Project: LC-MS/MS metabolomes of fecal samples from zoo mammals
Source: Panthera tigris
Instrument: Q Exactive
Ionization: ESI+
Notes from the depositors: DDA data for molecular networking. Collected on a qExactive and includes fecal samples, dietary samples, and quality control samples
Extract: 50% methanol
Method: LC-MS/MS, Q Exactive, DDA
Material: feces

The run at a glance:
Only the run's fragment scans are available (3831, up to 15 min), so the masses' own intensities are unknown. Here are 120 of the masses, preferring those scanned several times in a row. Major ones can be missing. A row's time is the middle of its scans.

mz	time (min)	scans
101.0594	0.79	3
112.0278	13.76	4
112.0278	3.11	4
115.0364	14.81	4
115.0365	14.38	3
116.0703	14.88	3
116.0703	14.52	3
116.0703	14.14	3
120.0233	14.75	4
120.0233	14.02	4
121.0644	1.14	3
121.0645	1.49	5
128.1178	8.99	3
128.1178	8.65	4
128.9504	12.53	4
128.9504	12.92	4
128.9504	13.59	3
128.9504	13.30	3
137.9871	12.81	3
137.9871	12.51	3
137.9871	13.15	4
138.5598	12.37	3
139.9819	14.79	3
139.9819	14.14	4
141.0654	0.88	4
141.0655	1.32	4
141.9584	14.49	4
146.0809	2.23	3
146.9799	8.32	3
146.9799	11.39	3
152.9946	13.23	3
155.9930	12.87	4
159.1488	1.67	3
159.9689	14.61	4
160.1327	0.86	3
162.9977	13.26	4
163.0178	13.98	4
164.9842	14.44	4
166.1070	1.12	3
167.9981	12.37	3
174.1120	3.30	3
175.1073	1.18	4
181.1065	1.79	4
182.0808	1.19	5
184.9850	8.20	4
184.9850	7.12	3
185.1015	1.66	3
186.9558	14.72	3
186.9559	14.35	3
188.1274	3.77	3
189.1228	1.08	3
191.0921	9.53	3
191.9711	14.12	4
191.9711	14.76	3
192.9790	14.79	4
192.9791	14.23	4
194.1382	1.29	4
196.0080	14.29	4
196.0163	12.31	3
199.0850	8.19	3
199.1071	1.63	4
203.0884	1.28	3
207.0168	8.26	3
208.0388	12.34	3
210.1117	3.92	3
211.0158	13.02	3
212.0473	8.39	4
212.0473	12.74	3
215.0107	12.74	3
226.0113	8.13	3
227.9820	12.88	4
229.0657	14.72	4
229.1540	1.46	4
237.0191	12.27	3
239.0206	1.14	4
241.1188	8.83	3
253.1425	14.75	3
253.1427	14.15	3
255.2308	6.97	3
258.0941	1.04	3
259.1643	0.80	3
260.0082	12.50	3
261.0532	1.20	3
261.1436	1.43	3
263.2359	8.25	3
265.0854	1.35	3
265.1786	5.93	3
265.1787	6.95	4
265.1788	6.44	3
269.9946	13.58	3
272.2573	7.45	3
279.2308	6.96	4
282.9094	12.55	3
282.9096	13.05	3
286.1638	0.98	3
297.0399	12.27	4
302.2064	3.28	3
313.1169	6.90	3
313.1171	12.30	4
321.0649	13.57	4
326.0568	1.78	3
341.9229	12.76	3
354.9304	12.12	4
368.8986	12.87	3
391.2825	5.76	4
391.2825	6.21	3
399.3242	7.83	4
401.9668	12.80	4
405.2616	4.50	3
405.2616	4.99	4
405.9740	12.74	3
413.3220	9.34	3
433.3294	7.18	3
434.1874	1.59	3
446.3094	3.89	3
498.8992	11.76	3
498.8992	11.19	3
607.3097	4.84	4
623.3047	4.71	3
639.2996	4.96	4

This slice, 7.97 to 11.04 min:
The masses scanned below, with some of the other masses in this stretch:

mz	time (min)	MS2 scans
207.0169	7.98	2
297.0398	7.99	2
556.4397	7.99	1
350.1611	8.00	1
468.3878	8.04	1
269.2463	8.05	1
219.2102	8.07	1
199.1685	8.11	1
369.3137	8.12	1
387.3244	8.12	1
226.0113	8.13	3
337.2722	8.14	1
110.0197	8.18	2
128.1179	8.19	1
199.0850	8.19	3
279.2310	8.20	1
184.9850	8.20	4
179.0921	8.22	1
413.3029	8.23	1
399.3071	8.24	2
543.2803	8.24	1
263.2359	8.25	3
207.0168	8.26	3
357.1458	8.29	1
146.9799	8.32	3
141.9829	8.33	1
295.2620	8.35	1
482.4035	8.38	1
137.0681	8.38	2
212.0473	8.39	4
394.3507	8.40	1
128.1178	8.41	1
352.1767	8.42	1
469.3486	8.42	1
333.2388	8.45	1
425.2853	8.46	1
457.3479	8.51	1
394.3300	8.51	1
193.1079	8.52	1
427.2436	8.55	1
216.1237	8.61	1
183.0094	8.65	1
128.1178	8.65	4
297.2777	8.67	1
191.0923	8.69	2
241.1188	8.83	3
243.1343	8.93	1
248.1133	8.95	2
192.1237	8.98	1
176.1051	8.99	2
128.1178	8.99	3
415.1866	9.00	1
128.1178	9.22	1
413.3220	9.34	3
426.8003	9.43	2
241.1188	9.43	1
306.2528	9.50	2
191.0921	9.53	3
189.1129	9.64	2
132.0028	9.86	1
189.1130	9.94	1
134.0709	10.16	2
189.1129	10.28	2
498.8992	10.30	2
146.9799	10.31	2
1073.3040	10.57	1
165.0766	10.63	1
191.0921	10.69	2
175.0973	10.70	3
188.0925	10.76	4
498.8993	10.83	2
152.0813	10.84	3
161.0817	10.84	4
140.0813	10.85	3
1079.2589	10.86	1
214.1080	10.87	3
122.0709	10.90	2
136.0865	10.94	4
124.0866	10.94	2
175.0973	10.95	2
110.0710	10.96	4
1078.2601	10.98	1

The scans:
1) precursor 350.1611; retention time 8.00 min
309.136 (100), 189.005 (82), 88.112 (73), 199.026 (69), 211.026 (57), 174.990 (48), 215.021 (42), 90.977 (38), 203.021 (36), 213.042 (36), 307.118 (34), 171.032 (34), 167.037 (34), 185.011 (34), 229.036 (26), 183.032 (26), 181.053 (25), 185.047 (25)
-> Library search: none. Formula: undetermined. Fragments with one fitting formula: 88.112 C5H14N+.

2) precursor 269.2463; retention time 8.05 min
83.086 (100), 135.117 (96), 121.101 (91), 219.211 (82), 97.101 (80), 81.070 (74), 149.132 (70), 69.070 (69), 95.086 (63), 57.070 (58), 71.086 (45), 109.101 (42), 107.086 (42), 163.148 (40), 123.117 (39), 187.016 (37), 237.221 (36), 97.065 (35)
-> Ion C17H33O2+, likely [M+H]+ of C17H32O2; structure open. (p = 0.77). Class: Fatty Acyls.
Peaks:
  57.070 C4H9+
  69.070 C5H9+
  71.086 C5H11+
  81.070 C6H9+
  83.086 C6H11+
  95.086 C7H11+
  97.065 C6H9O+
  97.101 C7H13+
  107.086 C8H11+
  109.101 C8H13+
  121.101 C9H13+
  123.117 C9H15+
  135.117 C10H15+
  219.211 C16H27+
  237.221 C16H29O+

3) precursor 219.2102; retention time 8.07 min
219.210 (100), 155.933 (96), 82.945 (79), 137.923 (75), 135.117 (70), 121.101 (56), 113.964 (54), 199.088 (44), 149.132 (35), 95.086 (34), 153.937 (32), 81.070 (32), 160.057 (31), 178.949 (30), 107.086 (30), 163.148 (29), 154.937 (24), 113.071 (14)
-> Composition C16H27+; not identified further. A better scan would help confirm this. Much of the strong signal is not assigned to this ion.

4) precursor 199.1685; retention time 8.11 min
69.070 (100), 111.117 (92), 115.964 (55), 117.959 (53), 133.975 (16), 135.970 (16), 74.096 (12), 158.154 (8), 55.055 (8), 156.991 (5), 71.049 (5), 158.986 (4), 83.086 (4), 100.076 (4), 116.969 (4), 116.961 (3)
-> Composition C12H23O2+; not identified further. (p = 0.95).
Peaks:
  55.055 C4H7+
  69.070 C5H9+
  71.049 C4H7O+
  83.086 C6H11+
  111.117 C8H15+

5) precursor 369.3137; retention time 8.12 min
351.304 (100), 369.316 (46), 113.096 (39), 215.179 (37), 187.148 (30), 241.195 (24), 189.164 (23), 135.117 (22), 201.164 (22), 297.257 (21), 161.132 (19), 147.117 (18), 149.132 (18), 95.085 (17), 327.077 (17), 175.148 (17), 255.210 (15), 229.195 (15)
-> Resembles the [M+H-2H2O]+ spectrum of Lithocholic acid (CC(CCC(=O)O)C1CCC2C3CCC4CC(O)CCC4(C)C3CCC12C, m/z 341.2839); the precursor differs by +C2H4. That gives C26H41O+. The formula is firmer than the structure.
Peaks:
  95.085 C7H11+
  113.096 C7H13O+
  135.117 C10H15+
  147.117 C11H15+
  149.132 C11H17+
  161.132 C12H17+
  175.148 C13H19+
  187.148 C14H19+
  189.164 C14H21+
  201.164 C15H21+
  215.179 C16H23+
  229.195 C17H25+
  241.195 C18H25+
  255.210 C19H27+
  351.304 C26H39+
  369.316 precursor

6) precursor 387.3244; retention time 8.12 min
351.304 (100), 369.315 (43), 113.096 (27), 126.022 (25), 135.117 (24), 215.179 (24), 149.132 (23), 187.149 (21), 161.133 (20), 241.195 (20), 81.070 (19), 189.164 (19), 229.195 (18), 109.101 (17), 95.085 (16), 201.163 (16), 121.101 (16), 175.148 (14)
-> Composition C26H43O2+; not identified further. (p = 1.00). Class: Steroids and steroid derivatives.
Peaks:
  81.070 C6H9+
  95.085 C7H11+
  109.101 C8H13+
  113.096 C7H13O+
  121.101 C9H13+
  135.117 C10H15+
  149.132 C11H17+
  161.133 C12H17+
  175.148 C13H19+
  187.149 C14H19+
  189.164 C14H21+
  201.163 C15H21+
  215.179 C16H23+
  229.195 C17H25+
  241.195 C18H25+
  351.304 C26H39+
  369.315 C26H41O+
Structure candidates for C26H42O2 [M+H]+, most likely first:
  CC(=O)CCCC(C)C1CCC2C3CC=C4CC(O)CCC4(C)C3CCC12C, p=8%
  CCC(=O)CCC(C)C1CCC2C3CC=C4CC(O)CCC4(C)C3CCC12C, p=6%
  not listed, p=86%

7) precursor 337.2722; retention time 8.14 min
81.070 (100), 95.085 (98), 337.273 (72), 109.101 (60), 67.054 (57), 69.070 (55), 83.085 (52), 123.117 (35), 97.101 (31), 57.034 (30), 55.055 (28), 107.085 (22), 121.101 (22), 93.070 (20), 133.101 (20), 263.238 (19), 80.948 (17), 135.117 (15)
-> Composition C21H37O3+; not identified further. (p = 1.00).
Peaks:
  55.055 C4H7+
  57.034 C3H5O+
  67.054 C5H7+
  69.070 C5H9+
  81.070 C6H9+
  83.085 C6H11+
  93.070 C7H9+
  95.085 C7H11+
  97.101 C7H13+
  107.085 C8H11+
  109.101 C8H13+
  121.101 C9H13+
  123.117 C9H15+
  133.101 C10H13+
  135.117 C10H15+
  263.238 C18H31O+
  337.273 precursor

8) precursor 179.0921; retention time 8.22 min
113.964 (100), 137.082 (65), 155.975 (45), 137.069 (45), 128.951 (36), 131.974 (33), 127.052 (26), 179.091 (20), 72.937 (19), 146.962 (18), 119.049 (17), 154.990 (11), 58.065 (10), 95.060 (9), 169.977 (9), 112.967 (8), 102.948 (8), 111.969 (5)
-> Ion formula probably C8H11N4O+. A better scan would help confirm this. Much of the strong signal is not assigned to this ion.

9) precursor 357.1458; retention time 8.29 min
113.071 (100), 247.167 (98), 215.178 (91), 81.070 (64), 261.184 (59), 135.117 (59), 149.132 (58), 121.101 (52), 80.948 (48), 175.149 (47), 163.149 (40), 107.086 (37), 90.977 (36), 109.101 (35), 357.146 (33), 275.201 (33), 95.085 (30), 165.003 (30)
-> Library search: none. Formula: undetermined. Fragments with one fitting formula: 163.149 C12H19+, 149.132 C11H17+, 135.117 C10H15+, 121.101 C9H13+, 113.071 C5H9N2O+, 109.101 C8H13+, 107.086 C8H11+, 95.085 C7H11+, 81.070 C6H9+.

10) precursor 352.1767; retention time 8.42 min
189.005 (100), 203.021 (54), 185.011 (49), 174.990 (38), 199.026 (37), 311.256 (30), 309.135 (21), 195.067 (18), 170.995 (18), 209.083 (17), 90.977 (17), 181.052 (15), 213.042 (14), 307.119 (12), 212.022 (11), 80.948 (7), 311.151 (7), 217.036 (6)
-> Reads as metal adduct ion. (p = 0.76)

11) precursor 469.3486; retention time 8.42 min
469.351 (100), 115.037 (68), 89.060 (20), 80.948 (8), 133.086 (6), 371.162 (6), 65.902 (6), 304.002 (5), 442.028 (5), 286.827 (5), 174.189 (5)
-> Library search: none. Formula: undetermined. Fragments with one fitting formula: 133.086 C6H13O3+, 89.060 C4H9O2+.

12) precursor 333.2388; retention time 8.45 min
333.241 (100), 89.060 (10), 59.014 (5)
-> Tentatively the lipid FA 18:2;O methyl ester (C19H34O3, [M+Na]+). This ion alone may not settle the call. (p = 0.63)

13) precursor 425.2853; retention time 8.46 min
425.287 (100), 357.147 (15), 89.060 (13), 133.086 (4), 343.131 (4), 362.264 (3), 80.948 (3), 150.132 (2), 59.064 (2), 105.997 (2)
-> Ion formula probably C22H42NaO6+.

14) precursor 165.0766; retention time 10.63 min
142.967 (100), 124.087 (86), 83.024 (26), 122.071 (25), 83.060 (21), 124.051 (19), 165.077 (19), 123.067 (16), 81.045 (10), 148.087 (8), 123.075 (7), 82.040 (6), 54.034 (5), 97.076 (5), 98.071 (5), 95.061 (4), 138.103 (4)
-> Ion formula probably C7H9N4O+. Much of the strong signal is not assigned to this ion.

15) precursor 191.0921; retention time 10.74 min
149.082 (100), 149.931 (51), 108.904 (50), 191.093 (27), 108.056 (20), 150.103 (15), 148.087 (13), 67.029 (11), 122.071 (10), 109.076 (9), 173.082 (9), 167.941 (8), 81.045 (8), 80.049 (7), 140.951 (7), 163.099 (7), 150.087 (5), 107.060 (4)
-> Composition C9H11N4O+; not identified further. (p = 0.99).
Peaks:
  67.029 C3H3N2+
  80.049 C5H6N+
  81.045 C4H5N2+
  107.060 C6H7N2+
  108.056 C5H6N3+
  109.076 C6H9N2+
  122.071 C6H8N3+
  148.087 C8H10N3+
  149.082 C7H9N4+
  163.099 C8H11N4+
  173.082 C9H9N4+
  191.093 precursor

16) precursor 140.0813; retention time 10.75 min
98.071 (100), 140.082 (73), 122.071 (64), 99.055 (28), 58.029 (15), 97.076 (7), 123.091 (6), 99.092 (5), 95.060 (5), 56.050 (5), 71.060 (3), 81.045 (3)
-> Ion C6H10N3O+, likely [M+H]+ of C6H9N3O; structure open. (p = 0.94). Class: Organonitrogen compounds.
Peaks:
  56.050 C3H6N+
  58.029 C2H4NO+
  95.060 C5H7N2+
  97.076 C5H9N2+
  98.071 C4H8N3+
  99.055 C4H7N2O+
  122.071 C6H8N3+
  140.082 precursor
Structure candidates for C6H9N3O [M+H]+, most likely first:
  N-(2-methylpyrazol-3-yl)acetamide, CC(=O)Nc1ccnn1C, p=21%
  4-Amino-5-hydroxymethyl-2-methylpyrimidine, Cc1ncc(CO)c(=N)[nH]1, p=6%
  not listed, p=73%

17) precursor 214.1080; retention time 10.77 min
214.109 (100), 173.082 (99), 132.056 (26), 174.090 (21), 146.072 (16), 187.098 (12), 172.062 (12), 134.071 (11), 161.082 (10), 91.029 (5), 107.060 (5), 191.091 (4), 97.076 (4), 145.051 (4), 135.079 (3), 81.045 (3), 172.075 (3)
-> Composition C11H12N5+; not identified further. (p = 1.00).
Peaks:
  91.029 C5H3N2+
  107.060 C6H7N2+
  132.056 C7H6N3+
  134.071 C7H8N3+
  146.072 C8H8N3+
  161.082 C8H9N4+
  172.062 C8H6N5+
  173.082 C9H9N4+
  174.090 C9H10N4+•
  187.098 C10H11N4+
  214.109 precursor

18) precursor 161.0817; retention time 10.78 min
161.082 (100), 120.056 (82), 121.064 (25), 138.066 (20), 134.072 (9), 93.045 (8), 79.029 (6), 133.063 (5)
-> Composition C8H9N4+; not identified further. (p = 1.00).
Peaks:
  79.029 C4H3N2+
  93.045 C5H5N2+
  120.056 C6H6N3+
  121.064 C6H7N3+•
  134.072 C7H8N3+
  161.082 precursor

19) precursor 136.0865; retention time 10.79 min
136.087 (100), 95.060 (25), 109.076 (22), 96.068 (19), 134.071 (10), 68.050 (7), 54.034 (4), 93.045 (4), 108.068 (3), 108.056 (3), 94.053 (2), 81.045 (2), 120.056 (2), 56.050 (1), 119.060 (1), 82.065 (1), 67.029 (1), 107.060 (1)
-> Composition C7H10N3+; not identified further. (p = 1.00).
Peaks:
  54.034 C3H4N+
  56.050 C3H6N+
  67.029 C3H3N2+
  68.050 C4H6N+
  81.045 C4H5N2+
  82.065 C5H8N+
  93.045 C5H5N2+
  95.060 C5H7N2+
  107.060 C6H7N2+
  108.056 C5H6N3+
  108.068 C6H8N2+•
  109.076 C6H9N2+
  119.060 C7H7N2+
  120.056 C6H6N3+
  136.087 precursor

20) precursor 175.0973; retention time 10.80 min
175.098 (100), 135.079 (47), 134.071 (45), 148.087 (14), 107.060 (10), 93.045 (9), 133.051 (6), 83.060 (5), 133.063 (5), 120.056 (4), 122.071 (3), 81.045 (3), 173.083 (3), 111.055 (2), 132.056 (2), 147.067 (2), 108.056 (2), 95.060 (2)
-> Composition C9H11N4+; not identified further. (p = 0.97).
Peaks:
  81.045 C4H5N2+
  83.060 C4H7N2+
  93.045 C5H5N2+
  95.060 C5H7N2+
  107.060 C6H7N2+
  108.056 C5H6N3+
  120.056 C6H6N3+
  122.071 C6H8N3+
  132.056 C7H6N3+
  133.051 C6H5N4+
  133.063 C7H7N3+•
  134.071 C7H8N3+
  135.079 C7H9N3+•
  147.067 C7H7N4+
  148.087 C8H10N3+
  175.098 precursor

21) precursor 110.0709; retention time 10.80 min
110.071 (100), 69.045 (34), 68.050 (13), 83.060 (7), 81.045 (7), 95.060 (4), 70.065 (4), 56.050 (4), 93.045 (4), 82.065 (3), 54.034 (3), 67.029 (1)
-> Composition C5H8N3+; not identified further. (p = 1.00).
Peaks:
  54.034 C3H4N+
  56.050 C3H6N+
  67.029 C3H3N2+
  68.050 C4H6N+
  69.045 C3H5N2+
  70.065 C4H8N+
  81.045 C4H5N2+
  83.060 C4H7N2+
  93.045 C5H5N2+
  110.071 precursor

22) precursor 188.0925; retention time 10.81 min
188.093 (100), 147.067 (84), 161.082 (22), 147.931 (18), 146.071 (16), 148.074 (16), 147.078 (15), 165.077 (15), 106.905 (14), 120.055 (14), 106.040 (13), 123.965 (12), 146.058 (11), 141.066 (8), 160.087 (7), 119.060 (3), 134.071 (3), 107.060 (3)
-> Composition C9H10N5+; not identified further. (p = 0.99).
Peaks:
  106.040 C5H4N3+
  119.060 C7H7N2+
  120.055 C6H6N3+
  146.058 C7H6N4+•
  146.071 C8H8N3+
  147.067 C7H7N4+
  147.078 C8H9N3+•
  148.074 C7H8N4+•
  161.082 C8H9N4+
  188.093 precursor

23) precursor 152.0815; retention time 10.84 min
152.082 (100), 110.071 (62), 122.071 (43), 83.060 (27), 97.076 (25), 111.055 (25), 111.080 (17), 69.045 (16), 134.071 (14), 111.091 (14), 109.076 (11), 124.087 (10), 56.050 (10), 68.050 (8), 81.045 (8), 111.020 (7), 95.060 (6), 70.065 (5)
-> Composition C7H10N3O+; not identified further. (p = 0.94).
Peaks:
  56.050 C3H6N+
  68.050 C4H6N+
  69.045 C3H5N2+
  70.065 C4H8N+
  81.045 C4H5N2+
  83.060 C4H7N2+
  95.060 C5H7N2+
  97.076 C5H9N2+
  109.076 C6H9N2+
  110.071 C5H8N3+
  111.055 C5H7N2O+
  122.071 C6H8N3+
  124.087 C6H10N3+
  134.071 C7H8N3+
  152.082 precursor

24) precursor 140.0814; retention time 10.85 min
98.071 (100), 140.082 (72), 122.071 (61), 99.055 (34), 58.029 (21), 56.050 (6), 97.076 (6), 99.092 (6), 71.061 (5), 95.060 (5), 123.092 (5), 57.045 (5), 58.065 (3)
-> Composition C6H10N3O+; not identified further. (p = 0.99).
Peaks:
  56.050 C3H6N+
  57.045 C2H5N2+
  58.029 C2H4NO+
  71.061 C3H7N2+
  95.060 C5H7N2+
  97.076 C5H9N2+
  98.071 C4H8N3+
  99.055 C4H7N2O+
  122.071 C6H8N3+
  140.082 precursor

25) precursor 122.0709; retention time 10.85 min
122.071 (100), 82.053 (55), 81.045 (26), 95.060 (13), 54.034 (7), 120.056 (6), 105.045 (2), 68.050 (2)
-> Composition C6H8N3+; not identified further. (p = 1.00).
Peaks:
  54.034 C3H4N+
  81.045 C4H5N2+
  95.060 C5H7N2+
  122.071 precursor

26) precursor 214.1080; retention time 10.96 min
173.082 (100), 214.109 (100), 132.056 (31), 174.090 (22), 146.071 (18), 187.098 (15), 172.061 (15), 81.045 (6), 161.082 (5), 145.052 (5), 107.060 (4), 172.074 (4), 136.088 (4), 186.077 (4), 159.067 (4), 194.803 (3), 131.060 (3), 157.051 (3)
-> Composition C11H12N5+; not identified further. (p = 1.00).
Peaks:
  81.045 C4H5N2+
  132.056 C7H6N3+
  145.052 C7H5N4+
  146.071 C8H8N3+
  161.082 C8H9N4+
  172.061 C8H6N5+
  173.082 C9H9N4+
  174.090 C9H10N4+•
  187.098 C10H11N4+
  214.109 precursor

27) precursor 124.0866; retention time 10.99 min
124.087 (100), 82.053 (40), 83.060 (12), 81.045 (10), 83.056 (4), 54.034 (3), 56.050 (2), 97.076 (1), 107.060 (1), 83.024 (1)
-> Composition C6H10N3+; not identified further. (p = 1.00).
Peaks:
  54.034 C3H4N+
  56.050 C3H6N+
  81.045 C4H5N2+
  83.060 C4H7N2+
  124.087 precursor

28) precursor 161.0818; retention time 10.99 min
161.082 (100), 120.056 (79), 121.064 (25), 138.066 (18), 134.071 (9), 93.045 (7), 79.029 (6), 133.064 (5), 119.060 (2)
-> Composition C8H9N4+; not identified further. (p = 1.00).
Peaks:
  79.029 C4H3N2+
  93.045 C5H5N2+
  120.056 C6H6N3+
  121.064 C6H7N3+•
  134.071 C7H8N3+
  161.082 precursor

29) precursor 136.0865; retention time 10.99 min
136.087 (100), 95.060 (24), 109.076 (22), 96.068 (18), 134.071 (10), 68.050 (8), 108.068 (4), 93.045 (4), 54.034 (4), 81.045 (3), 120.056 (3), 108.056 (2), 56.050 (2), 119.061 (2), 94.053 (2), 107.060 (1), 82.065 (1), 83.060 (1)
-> Composition C7H10N3+; not identified further. (p = 1.00).
Peaks:
  54.034 C3H4N+
  56.050 C3H6N+
  68.050 C4H6N+
  81.045 C4H5N2+
  82.065 C5H8N+
  83.060 C4H7N2+
  93.045 C5H5N2+
  95.060 C5H7N2+
  107.060 C6H7N2+
  108.056 C5H6N3+
  108.068 C6H8N2+•
  109.076 C6H9N2+
  119.061 C7H7N2+
  120.056 C6H6N3+
  136.087 precursor

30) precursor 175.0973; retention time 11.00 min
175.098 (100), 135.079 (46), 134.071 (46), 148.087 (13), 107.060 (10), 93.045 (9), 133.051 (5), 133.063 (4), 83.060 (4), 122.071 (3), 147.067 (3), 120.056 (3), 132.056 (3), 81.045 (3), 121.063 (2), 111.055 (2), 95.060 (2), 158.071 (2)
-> Composition C9H11N4+; not identified further. (p = 0.97).
Peaks:
  81.045 C4H5N2+
  83.060 C4H7N2+
  93.045 C5H5N2+
  95.060 C5H7N2+
  107.060 C6H7N2+
  120.056 C6H6N3+
  122.071 C6H8N3+
  132.056 C7H6N3+
  133.051 C6H5N4+
  134.071 C7H8N3+
  135.079 C7H9N3+•
  147.067 C7H7N4+
  148.087 C8H10N3+
  158.071 C9H8N3+
  175.098 precursor

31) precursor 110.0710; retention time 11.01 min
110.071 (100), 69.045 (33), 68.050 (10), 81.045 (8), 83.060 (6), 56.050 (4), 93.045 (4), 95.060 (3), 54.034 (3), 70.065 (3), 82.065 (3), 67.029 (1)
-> Composition C5H8N3+; not identified further. (p = 1.00).
Peaks:
  54.034 C3H4N+
  56.050 C3H6N+
  67.029 C3H3N2+
  68.050 C4H6N+
  69.045 C3H5N2+
  70.065 C4H8N+
  81.045 C4H5N2+
  83.060 C4H7N2+
  93.045 C5H5N2+
  110.071 precursor

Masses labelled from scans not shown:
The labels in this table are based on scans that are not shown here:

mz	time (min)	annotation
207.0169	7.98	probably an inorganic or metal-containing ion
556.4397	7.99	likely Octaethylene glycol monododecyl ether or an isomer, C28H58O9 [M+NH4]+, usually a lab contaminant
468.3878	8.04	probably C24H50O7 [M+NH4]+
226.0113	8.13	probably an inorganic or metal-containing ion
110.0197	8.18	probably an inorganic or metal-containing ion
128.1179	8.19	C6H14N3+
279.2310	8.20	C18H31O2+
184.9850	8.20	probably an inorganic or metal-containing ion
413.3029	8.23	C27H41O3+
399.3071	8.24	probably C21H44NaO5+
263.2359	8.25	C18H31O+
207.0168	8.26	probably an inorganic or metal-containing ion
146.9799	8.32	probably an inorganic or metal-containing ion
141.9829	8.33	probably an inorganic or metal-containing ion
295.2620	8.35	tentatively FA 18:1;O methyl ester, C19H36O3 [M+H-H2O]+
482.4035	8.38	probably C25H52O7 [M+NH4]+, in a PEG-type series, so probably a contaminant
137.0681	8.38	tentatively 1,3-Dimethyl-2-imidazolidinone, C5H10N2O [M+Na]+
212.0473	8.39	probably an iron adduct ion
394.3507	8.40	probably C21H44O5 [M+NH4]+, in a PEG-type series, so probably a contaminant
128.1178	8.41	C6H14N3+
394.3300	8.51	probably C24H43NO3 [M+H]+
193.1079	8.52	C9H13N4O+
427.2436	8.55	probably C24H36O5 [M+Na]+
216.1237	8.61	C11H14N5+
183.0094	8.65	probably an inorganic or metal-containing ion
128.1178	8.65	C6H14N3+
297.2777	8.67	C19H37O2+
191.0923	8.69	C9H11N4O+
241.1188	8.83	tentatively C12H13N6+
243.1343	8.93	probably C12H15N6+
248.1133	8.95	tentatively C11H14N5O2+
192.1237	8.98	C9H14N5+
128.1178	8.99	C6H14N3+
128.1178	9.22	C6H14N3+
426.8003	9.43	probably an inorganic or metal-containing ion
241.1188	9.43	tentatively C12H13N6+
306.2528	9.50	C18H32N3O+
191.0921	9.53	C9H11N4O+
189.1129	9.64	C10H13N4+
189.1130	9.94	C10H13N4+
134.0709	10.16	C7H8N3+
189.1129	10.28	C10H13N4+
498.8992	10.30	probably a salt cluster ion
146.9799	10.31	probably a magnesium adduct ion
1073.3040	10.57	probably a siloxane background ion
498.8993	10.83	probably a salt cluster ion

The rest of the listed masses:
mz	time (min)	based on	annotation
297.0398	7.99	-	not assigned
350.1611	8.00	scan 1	not assigned
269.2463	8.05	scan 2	probably C17H32O2 [M+H]+
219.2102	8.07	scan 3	probably C16H27+ (the spectrum may be mixed)
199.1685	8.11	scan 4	C12H23O2+
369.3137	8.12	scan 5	C26H41O+
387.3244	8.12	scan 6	C26H43O2+
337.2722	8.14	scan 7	C21H37O3+
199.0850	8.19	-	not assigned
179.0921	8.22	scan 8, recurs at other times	tentatively C8H11N4O+ (the spectrum may be mixed) (perhaps background, or a peak's tail)
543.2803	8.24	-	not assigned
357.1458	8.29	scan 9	not assigned
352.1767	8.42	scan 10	probably a metal adduct ion
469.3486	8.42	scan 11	not assigned
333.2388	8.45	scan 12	tentatively FA 18:2;O methyl ester, C19H34O3 [M+Na]+
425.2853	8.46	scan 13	tentatively C22H42NaO6+
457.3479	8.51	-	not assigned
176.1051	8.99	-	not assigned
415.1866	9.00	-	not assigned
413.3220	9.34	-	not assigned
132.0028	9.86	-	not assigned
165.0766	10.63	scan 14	tentatively C7H9N4O+ (the spectrum may be mixed)
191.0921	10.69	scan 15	C9H11N4O+
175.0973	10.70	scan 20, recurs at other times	C9H11N4+ (perhaps background, or a peak's tail)
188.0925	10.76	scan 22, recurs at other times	C9H10N5+ (perhaps background, or a peak's tail)
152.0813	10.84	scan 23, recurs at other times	C7H10N3O+ (perhaps background, or a peak's tail)
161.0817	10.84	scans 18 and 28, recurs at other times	C8H9N4+ (perhaps background, or a peak's tail)
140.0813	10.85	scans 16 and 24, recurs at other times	probably C6H9N3O [M+H]+ (perhaps background, or a peak's tail)
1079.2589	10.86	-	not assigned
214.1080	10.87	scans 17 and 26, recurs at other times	C11H12N5+ (perhaps background, or a peak's tail)
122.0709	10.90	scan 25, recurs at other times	C6H8N3+ (perhaps background, or a peak's tail)
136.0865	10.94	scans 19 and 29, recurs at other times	C7H10N3+ (perhaps background, or a peak's tail)
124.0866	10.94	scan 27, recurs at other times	C6H10N3+ (perhaps background, or a peak's tail)
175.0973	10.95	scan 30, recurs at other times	C9H11N4+ (perhaps background, or a peak's tail)
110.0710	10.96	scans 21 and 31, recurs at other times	C5H8N3+ (perhaps background, or a peak's tail)
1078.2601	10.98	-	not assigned